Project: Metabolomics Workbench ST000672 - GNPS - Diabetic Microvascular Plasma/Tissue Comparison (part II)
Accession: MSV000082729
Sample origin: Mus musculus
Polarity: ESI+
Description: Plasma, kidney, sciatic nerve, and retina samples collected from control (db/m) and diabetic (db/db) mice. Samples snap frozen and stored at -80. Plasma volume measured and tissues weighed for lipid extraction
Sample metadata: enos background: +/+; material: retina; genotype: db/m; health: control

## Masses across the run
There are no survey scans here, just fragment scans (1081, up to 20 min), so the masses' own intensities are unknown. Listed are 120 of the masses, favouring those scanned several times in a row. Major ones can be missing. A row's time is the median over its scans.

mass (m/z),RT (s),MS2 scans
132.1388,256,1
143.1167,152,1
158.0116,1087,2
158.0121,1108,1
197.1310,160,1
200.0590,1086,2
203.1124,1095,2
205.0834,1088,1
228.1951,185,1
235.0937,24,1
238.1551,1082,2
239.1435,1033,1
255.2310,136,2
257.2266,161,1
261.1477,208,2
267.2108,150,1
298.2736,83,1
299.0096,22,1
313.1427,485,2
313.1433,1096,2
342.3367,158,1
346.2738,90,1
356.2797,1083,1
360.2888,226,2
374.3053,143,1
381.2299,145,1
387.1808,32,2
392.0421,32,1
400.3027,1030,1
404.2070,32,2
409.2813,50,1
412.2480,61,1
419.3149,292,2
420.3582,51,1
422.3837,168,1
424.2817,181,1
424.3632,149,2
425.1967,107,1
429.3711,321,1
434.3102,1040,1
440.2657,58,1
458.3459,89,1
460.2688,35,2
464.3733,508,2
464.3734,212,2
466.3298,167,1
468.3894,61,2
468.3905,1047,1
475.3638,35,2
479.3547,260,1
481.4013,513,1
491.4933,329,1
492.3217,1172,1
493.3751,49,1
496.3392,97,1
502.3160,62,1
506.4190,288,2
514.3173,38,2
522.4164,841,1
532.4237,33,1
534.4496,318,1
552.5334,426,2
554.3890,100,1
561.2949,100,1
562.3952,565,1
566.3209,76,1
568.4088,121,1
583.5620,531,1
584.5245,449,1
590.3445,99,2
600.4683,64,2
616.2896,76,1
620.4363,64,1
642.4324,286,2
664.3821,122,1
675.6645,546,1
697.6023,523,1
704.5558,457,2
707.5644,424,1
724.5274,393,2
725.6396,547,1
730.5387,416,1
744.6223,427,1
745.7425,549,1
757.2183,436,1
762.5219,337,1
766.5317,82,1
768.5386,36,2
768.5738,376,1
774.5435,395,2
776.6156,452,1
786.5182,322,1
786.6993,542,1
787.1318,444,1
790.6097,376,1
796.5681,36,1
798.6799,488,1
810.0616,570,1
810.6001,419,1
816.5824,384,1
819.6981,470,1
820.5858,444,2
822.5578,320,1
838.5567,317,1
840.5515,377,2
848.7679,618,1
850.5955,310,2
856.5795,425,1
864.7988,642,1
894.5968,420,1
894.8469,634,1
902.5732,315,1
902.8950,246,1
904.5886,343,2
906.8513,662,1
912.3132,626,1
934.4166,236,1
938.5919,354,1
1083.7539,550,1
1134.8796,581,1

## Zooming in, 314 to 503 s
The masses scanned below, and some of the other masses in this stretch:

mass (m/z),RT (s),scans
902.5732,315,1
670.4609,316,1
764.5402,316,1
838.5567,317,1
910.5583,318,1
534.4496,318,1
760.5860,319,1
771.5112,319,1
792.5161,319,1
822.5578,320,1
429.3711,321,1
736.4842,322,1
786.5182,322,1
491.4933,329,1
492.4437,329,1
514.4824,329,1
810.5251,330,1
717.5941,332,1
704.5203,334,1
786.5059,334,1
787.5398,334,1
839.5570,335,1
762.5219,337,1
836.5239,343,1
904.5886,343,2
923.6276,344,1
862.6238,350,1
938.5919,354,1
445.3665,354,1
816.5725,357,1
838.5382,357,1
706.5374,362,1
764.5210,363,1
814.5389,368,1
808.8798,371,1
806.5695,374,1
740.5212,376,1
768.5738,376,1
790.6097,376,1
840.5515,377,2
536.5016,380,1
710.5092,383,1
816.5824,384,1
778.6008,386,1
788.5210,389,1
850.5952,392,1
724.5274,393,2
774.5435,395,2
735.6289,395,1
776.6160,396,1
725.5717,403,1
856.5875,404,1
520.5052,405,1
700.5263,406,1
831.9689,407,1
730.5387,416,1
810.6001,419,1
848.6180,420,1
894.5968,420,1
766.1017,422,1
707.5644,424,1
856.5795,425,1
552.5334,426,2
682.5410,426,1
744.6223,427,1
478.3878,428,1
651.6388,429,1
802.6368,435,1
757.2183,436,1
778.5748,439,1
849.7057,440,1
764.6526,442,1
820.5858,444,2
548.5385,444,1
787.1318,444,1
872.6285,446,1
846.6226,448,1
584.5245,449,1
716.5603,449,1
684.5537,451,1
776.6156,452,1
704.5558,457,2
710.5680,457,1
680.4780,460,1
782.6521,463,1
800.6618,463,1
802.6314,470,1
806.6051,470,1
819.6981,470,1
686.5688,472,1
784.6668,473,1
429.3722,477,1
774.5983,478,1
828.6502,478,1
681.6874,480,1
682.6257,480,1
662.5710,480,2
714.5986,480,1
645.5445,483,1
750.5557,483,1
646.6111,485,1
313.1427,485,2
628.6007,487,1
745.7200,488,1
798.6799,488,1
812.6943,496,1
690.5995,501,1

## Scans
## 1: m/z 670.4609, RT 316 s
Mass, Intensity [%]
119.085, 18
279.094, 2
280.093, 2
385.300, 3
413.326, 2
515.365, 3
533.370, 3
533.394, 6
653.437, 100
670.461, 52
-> Neutral losses: NH3 to 653.437. Tentative formulas, best first: C35H64N3O9+, score 0.49. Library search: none.

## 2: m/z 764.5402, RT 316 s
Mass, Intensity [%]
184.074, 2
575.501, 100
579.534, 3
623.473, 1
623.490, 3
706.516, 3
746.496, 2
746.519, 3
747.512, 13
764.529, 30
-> Fragments are those of a phosphatidylglycerol (or its isomer BMP). Mass fits PG 34:2, C40H75O10P, as [M+NH4]+.
Fragment ions:
  747.512: C40H76O10P+ (loss of NH3)
  575.501: C37H67O4+

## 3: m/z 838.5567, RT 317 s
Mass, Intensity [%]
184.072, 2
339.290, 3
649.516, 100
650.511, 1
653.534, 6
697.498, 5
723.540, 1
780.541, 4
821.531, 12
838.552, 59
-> Level 3: PG 40:7 | C46H77O10P | [M+NH4]+.
Fragment ions:
  838.552: precursor
  821.531: C46H78O10P+ (loss of NH3)
  653.534: C39H73O7+

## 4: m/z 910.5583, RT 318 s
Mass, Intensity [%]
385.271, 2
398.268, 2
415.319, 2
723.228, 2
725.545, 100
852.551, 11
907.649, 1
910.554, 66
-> PS 46:11, C52H80NO10P, [M+H]+; phosphatidylserine by its class-specific fragments.
Fragment ions:
  910.554: precursor
  852.551: C50H79NO8P+ (loss of C2H2O2)

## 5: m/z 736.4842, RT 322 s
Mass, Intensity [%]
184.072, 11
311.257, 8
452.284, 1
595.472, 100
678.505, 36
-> Ion formula C41H71NO8P+; adduct and structure open. Confidence 0.99. Class: Glycerophospholipids.
Fragment ions:
  595.472: C39H63O4+
  311.257: C19H35O3+
  184.072: C5H15NO4P+

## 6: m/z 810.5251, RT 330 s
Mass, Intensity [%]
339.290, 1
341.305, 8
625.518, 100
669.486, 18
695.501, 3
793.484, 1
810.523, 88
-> Fragments are those of a phosphatidylserine. Mass fits PS 38:5, C44H76NO10P, as [M+H]+. Only the total of carbons and double bonds is known.
Fragment ions:
  810.523: precursor
  669.486: C38H70O7P+
  341.305: C21H41O3+

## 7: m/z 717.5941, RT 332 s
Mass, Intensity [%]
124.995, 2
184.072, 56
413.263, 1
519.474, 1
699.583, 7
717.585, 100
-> [M+H]+ of SM 35:1;O2, C40H81N2O6P. Confidence 0.98.
Fragment ions:
  717.585: precursor
  699.583: C40H80N2O5P+ (loss of H2O)
  184.072: C5H15NO4P+

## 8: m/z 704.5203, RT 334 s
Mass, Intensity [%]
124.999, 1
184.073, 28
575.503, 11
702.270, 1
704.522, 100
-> Ion C38H75NO8P+, likely [M+H]+ of C38H74NO8P; structure open. Confidence 0.90.
Fragment ions:
  704.522: precursor
  575.503: C37H67O4+
  184.073: C5H15NO4P+

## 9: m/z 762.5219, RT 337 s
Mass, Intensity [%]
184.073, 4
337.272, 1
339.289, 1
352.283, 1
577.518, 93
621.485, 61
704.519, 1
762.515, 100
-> phosphatidylserine; PS 34:1; C40H76NO10P; [M+H]+.
Fragment ions:
  621.485: C34H70O7P+
  577.518: C37H69O4+

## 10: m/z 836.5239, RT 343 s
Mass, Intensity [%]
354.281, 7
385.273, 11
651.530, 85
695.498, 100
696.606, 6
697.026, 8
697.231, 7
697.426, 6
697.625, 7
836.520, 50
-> PE 44:12, C49H74NO8P, [M+H]+; phosphatidylethanolamine by its class-specific fragments.
Fragment ions:
  836.520: precursor
  697.426: C41H62O7P+
  354.281: C24H36NO+

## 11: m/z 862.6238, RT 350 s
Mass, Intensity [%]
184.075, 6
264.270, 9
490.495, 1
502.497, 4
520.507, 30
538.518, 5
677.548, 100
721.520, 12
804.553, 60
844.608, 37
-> Ion C46H88NO13+, likely [M+H]+ of C46H87NO13; structure open. Confidence 0.96. Class: Sphingolipids.
Fragment ions:
  538.518: C34H68NO3+
  520.507: C34H66NO2+
  502.497: C34H64NO+
  264.270: C18H34N+
  184.075: C12H10NO+

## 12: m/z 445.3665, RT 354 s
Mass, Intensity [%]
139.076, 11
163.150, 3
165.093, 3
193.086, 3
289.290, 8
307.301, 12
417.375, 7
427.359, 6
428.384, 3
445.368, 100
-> Ion formula C29H49O3+; adduct and structure open. Confidence 0.98.
Fragment ions:
  445.368: precursor
  427.359: C29H47O2+ (loss of H2O)
  417.375: C28H49O2+ (loss of CO)
  307.301: C21H39O+
  289.290: C21H37+
  193.086: C11H13O3+
  139.076: C8H11O2+

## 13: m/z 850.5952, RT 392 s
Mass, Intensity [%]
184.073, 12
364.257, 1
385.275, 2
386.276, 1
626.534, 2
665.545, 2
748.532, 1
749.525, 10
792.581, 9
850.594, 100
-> Ion C48H85NO9P+, likely [M+H]+ of C48H84NO9P; structure open. Confidence 0.73.
Fragment ions:
  850.594: precursor
  749.525: C47H74O5P+
  626.534: C37H72NO6+
  385.275: C25H37O3+
  184.073: C5H15NO4P+

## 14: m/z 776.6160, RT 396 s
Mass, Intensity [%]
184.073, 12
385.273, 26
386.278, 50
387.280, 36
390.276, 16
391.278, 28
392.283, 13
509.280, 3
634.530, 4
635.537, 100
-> Ion formula probably C43H87NO8P+. Another ion of the same compound would help confirm this. Confidence 0.51.
Fragment ions:
  635.537: C36H76O6P+
  390.276: C20H41NO4P+
  184.073: C5H15NO4P+

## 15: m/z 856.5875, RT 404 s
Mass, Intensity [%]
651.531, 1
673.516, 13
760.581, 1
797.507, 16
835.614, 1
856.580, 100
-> Ion C48H84NNaO8P+, likely [M+Na]+ of C48H84NO8P; structure open. Confidence 0.88. Class: Glycerophospholipids.
Fragment ions:
  856.580: precursor
  797.507: C45H75NaO8P+ (loss of C3H9N)

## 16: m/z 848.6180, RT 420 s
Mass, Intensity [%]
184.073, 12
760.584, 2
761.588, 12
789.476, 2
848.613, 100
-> Ion C49H87NO8P+, likely [M+H]+ of C49H86NO8P; structure open. Confidence 0.74.
Fragment ions:
  848.613: precursor
  184.073: C5H15NO4P+

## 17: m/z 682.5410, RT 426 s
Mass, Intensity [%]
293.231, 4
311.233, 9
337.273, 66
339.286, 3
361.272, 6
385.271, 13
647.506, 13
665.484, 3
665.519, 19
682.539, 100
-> Lipid: DG 40:8 (C43H68O5, [M+NH4]+).
Fragment ions:
  682.539: precursor
  647.506: C43H67O4+ (loss of H2O + NH3)
  385.271: C25H37O3+
  361.272: C23H37O3+
  337.273: C21H37O3+
  293.231: C15H33O5+

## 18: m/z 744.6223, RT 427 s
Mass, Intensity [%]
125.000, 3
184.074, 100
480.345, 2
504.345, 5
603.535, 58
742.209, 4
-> Tentative formulas, best first: C43H87NO6P+, score 0.25. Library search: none.

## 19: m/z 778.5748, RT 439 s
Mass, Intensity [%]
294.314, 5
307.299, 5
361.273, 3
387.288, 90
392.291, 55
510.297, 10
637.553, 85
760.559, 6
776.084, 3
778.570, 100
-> Ion C45H81NO7P+, likely [M+H]+ of C45H80NO7P; structure open. Confidence 1.00. Class: Glycerophospholipids.
Fragment ions:
  778.570: precursor
  760.559: C45H79NO6P+ (loss of H2O)
  510.297: C27H45NO6P+
  392.291: C20H43NO4P+
  387.288: C25H39O3+
  307.299: C21H39O+
  294.314: C20H40N+

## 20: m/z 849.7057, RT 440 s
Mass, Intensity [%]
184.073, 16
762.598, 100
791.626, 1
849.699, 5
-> Ion formula C47H98N2O8P+; adduct and structure open. Confidence 0.96.
Fragment ions:
  849.699: precursor
  762.598: C42H85NO8P+ (loss of C5H13N)
  184.073: C5H15NO4P+

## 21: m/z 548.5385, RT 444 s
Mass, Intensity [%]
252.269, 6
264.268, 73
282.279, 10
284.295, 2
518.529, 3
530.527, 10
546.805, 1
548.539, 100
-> Lipid: Cer 18:1;O2/18:0 (C36H71NO3, [M+H-H2O]+).
Fragment ions:
  548.539: precursor
  530.527: C36H68NO+ (loss of H2O)
  518.529: C35H68NO+ (loss of CH2O)
  282.279: C18H36NO+
  264.268: C18H34N+
  252.269: C17H34N+

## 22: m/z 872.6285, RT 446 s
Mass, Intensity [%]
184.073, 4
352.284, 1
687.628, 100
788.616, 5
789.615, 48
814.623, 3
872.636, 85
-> Ion formula C48H91NO10P+; adduct and structure open. Confidence 1.00. Class: Glycerophospholipids.
Fragment ions:
  872.636: precursor
  788.616: C44H87NO8P+ (loss of C4H4O2)
  687.628: C45H83O4+
  184.073: C5H15NO4P+

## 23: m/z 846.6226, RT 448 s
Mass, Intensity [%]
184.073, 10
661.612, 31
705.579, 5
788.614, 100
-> Likely the lipid PS 40:1 (C46H88NO10P, [M+H]+). Confidence 0.82.
Fragment ions:
  788.614: C44H87NO8P+ (loss of C2H2O2)
  705.579: C40H82O7P+
  661.612: C43H81O4+
  184.073: C5H15NO4P+

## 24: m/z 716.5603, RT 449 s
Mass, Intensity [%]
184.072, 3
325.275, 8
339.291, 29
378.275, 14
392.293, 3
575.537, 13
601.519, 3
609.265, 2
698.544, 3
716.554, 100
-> Ion formula C40H79NO7P+; adduct and structure open. Confidence 1.00.
Fragment ions:
  716.554: precursor
  698.544: C40H77NO6P+ (loss of H2O)
  601.519: C39H69O4+
  575.537: C38H71O3+
  378.275: C19H41NO4P+
  339.291: C21H39O3+
  325.275: C20H37O3+

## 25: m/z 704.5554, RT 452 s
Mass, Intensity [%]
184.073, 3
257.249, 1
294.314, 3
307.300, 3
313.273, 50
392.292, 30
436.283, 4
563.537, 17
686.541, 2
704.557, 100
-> Ion formula C39H79NO7P+; adduct and structure open. Confidence 0.99.
Fragment ions:
  704.557: precursor
  563.537: C37H71O3+
  436.283: C21H43NO6P+
  392.292: C20H43NO4P+
  313.273: C19H37O3+
  307.300: C21H39O+
  294.314: C20H40N+
  184.073: C5H15NO4P+

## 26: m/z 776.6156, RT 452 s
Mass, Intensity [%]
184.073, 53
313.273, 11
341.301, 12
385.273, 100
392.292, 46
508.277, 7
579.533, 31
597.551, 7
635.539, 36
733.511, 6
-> phosphatidylcholine; PC 35:0; C43H86NO8P; [M+H]+. Only the total of carbons and double bonds is known.
Fragment ions:
  635.539: C36H76O6P+
  579.533: C37H71O4+
  392.292: C20H43NO4P+
  313.273: C19H37O3+
  184.073: C5H15NO4P+

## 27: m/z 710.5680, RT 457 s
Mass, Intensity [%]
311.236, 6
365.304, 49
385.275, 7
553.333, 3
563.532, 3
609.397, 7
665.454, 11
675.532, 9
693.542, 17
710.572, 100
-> DG 20:2_22:6, C45H72O5, [M+NH4]+; diacylglycerol by its class-specific fragments.
Fragment ions:
  710.572: precursor
  693.542: C45H73O5+ (loss of NH3)
  675.532: C45H71O4+ (loss of H2O + NH3)
  385.275: C25H37O3+
  365.304: C23H41O3+
  311.236: C22H31O+

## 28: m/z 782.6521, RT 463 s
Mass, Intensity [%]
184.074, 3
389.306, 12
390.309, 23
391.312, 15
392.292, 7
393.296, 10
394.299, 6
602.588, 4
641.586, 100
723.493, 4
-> Ion formula C46H88NO8+; adduct and structure open. This scan alone may not settle the call. Confidence 0.96.
Fragment ions:
  641.586: C43H77O3+
  602.588: C40H76NO2+
  389.306: C25H41O3+

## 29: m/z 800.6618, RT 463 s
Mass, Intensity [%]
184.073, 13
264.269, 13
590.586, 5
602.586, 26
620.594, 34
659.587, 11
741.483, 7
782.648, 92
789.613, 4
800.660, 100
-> Ion C46H90NO9+, likely [M+H]+ of C46H89NO9; structure open. Confidence 0.98. Class: Fatty Acyls.
Fragment ions:
  800.660: precursor
  782.648: C46H88NO8+ (loss of H2O)
  620.594: C40H78NO3+
  602.586: C40H76NO2+
  590.586: C39H76NO2+
  264.269: C18H34N+

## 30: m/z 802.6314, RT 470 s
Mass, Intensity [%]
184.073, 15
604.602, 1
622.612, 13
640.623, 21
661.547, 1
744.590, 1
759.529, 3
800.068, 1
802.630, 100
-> Lipid: PC 37:1 (C45H88NO8P, [M+H]+).
Fragment ions:
  802.630: precursor
  640.623: C40H82NO4+
  622.612: C40H80NO3+
  184.073: C5H15NO4P+

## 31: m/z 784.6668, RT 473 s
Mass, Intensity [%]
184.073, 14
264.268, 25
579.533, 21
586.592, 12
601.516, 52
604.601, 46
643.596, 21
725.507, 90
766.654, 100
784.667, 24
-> [M+H]+ of HexCer 40:1;O2, C46H89NO8. Confidence 0.97.
Fragment ions:
  784.667: precursor
  766.654: C46H88NO7+ (loss of H2O)
  604.601: C40H78NO2+
  586.592: C40H76NO+
  579.533: C37H71O4+
  264.268: C18H34N+

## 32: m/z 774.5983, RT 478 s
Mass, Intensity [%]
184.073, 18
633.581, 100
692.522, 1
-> Ion formula C43H85NO8P+; adduct and structure open. Confidence 0.99.
Fragment ions:
  633.581: C41H77O4+
  184.073: C5H15NO4P+

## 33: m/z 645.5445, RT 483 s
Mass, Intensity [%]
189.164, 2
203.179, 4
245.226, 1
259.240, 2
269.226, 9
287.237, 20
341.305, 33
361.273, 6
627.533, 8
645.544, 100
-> Ion formula C41H73O5+; adduct and structure open. Confidence 0.99. Class: Glycerolipids.
Fragment ions:
  645.544: precursor
  627.533: C41H71O4+ (loss of H2O)
  361.273: C23H37O3+
  341.305: C21H41O3+
  287.237: C20H31O+
  269.226: C20H29+
  259.240: C19H31+
  203.179: C15H23+
  189.164: C14H21+

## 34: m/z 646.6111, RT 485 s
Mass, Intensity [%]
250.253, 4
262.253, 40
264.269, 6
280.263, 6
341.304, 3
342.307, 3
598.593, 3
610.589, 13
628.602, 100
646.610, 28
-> Ion formula C42H80NO3+; adduct and structure open. Confidence 0.99. Class: Sphingolipids.
Fragment ions:
  646.610: precursor
  628.602: C42H78NO2+ (loss of H2O)
  610.589: C42H76NO+ (loss of 2 H2O)
  280.263: C18H34NO+
  264.269: C18H34N+
  262.253: C18H32N+

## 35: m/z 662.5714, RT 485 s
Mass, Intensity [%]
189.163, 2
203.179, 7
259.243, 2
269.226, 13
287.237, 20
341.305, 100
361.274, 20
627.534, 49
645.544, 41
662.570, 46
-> diacylglycerol; DG 18:0_20:4; C41H72O5; [M+NH4]+.
Fragment ions:
  662.570: precursor
  645.544: C41H73O5+ (loss of NH3)
  627.534: C41H71O4+ (loss of H2O + NH3)
  361.274: C23H37O3+
  341.305: C21H41O3+
  287.237: C20H31O+
  269.226: C20H29+
  203.179: C15H23+

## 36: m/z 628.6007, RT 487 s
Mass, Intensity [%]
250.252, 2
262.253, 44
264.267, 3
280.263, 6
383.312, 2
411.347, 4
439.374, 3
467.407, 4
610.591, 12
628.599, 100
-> Ion C42H78NO2+, likely [M+H-H2O]+ of C42H79NO3; structure open. Confidence 0.96.
Fragment ions:
  628.599: precursor
  610.591: C42H76NO+ (loss of H2O)
  280.263: C18H34NO+
  262.253: C18H32N+
  250.252: C17H32N+

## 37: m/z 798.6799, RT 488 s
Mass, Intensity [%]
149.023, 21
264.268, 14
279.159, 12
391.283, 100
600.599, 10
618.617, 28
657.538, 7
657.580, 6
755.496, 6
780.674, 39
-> Ion C47H92NO8+, likely [M+H]+ of C47H91NO8; structure open. Confidence 0.96.
Fragment ions:
  780.674: C47H90NO7+ (loss of H2O)
  618.617: C41H80NO2+
  391.283: C24H39O4+
  279.159: C16H23O4+
  264.268: C18H34N+
  149.023: C8H5O3+

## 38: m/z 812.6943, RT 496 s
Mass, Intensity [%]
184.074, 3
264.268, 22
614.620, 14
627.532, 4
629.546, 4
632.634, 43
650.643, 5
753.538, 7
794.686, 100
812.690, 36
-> Ion C48H94NO8+, likely [M+H]+ of C48H93NO8; structure open. Confidence 1.00.
Fragment ions:
  812.690: precursor
  794.686: C48H92NO7+ (loss of H2O)
  650.643: C42H84NO3+
  632.634: C42H82NO2+
  614.620: C42H80NO+
  264.268: C18H34N+

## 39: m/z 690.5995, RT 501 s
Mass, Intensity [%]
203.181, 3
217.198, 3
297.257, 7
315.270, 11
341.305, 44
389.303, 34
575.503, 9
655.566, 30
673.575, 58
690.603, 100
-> Level 3: DG 18:0_22:4 | C43H76O5 | [M+NH4]+.
Fragment ions:
  690.603: precursor
  673.575: C43H77O5+ (loss of NH3)
  655.566: C43H75O4+ (loss of H2O + NH3)
  575.503: C37H67O4+
  389.303: C25H41O3+
  341.305: C21H41O3+
  315.270: C22H35O+
  297.257: C22H33+

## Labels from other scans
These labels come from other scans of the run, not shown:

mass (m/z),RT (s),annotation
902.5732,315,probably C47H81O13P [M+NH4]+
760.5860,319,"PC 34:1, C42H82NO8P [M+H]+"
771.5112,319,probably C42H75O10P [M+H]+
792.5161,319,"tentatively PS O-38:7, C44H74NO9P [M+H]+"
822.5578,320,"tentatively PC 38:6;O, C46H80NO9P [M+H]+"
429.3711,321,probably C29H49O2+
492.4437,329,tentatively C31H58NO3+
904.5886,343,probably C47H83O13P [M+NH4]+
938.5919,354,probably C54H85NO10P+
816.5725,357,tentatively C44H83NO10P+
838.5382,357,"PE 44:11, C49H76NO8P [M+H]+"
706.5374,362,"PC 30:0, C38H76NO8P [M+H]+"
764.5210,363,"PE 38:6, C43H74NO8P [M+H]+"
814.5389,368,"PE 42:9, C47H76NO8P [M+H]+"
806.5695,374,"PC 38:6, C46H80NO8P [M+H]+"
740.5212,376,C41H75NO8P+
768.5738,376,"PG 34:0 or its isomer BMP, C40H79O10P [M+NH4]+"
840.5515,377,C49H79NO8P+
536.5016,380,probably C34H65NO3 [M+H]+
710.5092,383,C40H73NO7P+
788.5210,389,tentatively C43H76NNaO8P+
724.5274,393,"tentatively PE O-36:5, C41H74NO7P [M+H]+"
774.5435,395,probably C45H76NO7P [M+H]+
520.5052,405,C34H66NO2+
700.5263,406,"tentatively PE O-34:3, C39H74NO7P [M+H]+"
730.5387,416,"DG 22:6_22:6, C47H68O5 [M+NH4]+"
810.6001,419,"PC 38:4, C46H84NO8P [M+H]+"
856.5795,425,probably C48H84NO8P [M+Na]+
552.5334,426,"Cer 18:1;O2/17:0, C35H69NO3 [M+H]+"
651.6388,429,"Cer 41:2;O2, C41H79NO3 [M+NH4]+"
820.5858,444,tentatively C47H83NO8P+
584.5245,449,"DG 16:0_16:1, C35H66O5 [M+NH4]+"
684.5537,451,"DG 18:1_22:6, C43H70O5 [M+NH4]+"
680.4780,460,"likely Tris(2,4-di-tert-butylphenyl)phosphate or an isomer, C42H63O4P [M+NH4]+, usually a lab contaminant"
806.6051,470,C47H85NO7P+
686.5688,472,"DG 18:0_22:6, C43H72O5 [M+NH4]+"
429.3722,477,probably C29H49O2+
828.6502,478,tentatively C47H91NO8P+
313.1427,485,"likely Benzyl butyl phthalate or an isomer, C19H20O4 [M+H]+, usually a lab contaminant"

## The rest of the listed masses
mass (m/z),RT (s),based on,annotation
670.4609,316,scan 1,not assigned
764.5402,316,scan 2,"PG 34:2 or its isomer BMP, C40H75O10P [M+NH4]+"
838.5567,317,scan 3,"PG 40:7 or its isomer BMP, C46H77O10P [M+NH4]+"
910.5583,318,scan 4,"PS 46:11, C52H80NO10P [M+H]+"
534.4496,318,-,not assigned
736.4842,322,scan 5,C41H71NO8P+
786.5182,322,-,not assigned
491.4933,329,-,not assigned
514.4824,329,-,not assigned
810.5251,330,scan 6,"PS 38:5, C44H76NO10P [M+H]+"
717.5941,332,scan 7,"SM 35:1;O2, C40H81N2O6P [M+H]+"
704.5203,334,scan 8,probably C38H74NO8P [M+H]+
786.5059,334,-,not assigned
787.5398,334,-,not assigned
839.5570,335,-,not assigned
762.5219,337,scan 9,"PS 34:1, C40H76NO10P [M+H]+"
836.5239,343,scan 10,"PE 44:12, C49H74NO8P [M+H]+"
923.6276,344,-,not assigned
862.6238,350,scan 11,probably C46H87NO13 [M+H]+
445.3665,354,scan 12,C29H49O3+
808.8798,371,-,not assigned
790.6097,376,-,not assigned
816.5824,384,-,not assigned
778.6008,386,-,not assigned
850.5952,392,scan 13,probably C48H84NO9P [M+H]+
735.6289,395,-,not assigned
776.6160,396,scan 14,tentatively C43H87NO8P+
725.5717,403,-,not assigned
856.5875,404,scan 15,probably C48H84NO8P [M+Na]+
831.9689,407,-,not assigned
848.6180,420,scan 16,probably C49H86NO8P [M+H]+
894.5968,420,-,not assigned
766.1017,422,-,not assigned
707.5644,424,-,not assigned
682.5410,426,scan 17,"DG 40:8, C43H68O5 [M+NH4]+"
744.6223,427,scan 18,not assigned
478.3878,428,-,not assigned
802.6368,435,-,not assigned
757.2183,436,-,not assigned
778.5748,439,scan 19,probably C45H80NO7P [M+H]+
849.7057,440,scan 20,C47H98N2O8P+
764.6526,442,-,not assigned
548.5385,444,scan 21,"Cer 18:1;O2/18:0, C36H71NO3 [M+H-H2O]+"
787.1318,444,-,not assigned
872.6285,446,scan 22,C48H91NO10P+
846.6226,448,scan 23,"likely PS 40:1, C46H88NO10P [M+H]+"
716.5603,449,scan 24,C40H79NO7P+
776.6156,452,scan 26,"PC 35:0, C43H86NO8P [M+H]+"
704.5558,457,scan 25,C39H79NO7P+
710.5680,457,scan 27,"DG 20:2_22:6, C45H72O5 [M+NH4]+"
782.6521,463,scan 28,probably C46H88NO8+
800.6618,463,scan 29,probably C46H89NO9 [M+H]+
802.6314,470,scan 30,"PC 37:1, C45H88NO8P [M+H]+"
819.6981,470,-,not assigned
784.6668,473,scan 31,"HexCer 40:1;O2, C46H89NO8 [M+H]+"
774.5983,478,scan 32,C43H85NO8P+
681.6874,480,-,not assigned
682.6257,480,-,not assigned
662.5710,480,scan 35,"DG 18:0_20:4, C41H72O5 [M+NH4]+"
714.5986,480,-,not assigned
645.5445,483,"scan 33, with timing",probably [M+H]+ of the molecule that gives 662.5710 (DG 18:0_20:4)
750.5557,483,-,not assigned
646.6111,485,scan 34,C42H80NO3+
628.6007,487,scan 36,probably C42H79NO3 [M+H-H2O]+
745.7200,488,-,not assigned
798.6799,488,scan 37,probably C47H91NO8 [M+H]+
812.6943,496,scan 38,probably C48H93NO8 [M+H]+
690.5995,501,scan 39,"DG 18:0_22:4, C43H76O5 [M+NH4]+"

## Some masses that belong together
- At 480 s, 2 masses probably come from one molecule, DG 18:0_20:4 (C41H72O5): 662.5710 [M+NH4]+ and 645.5445 [M+H]+.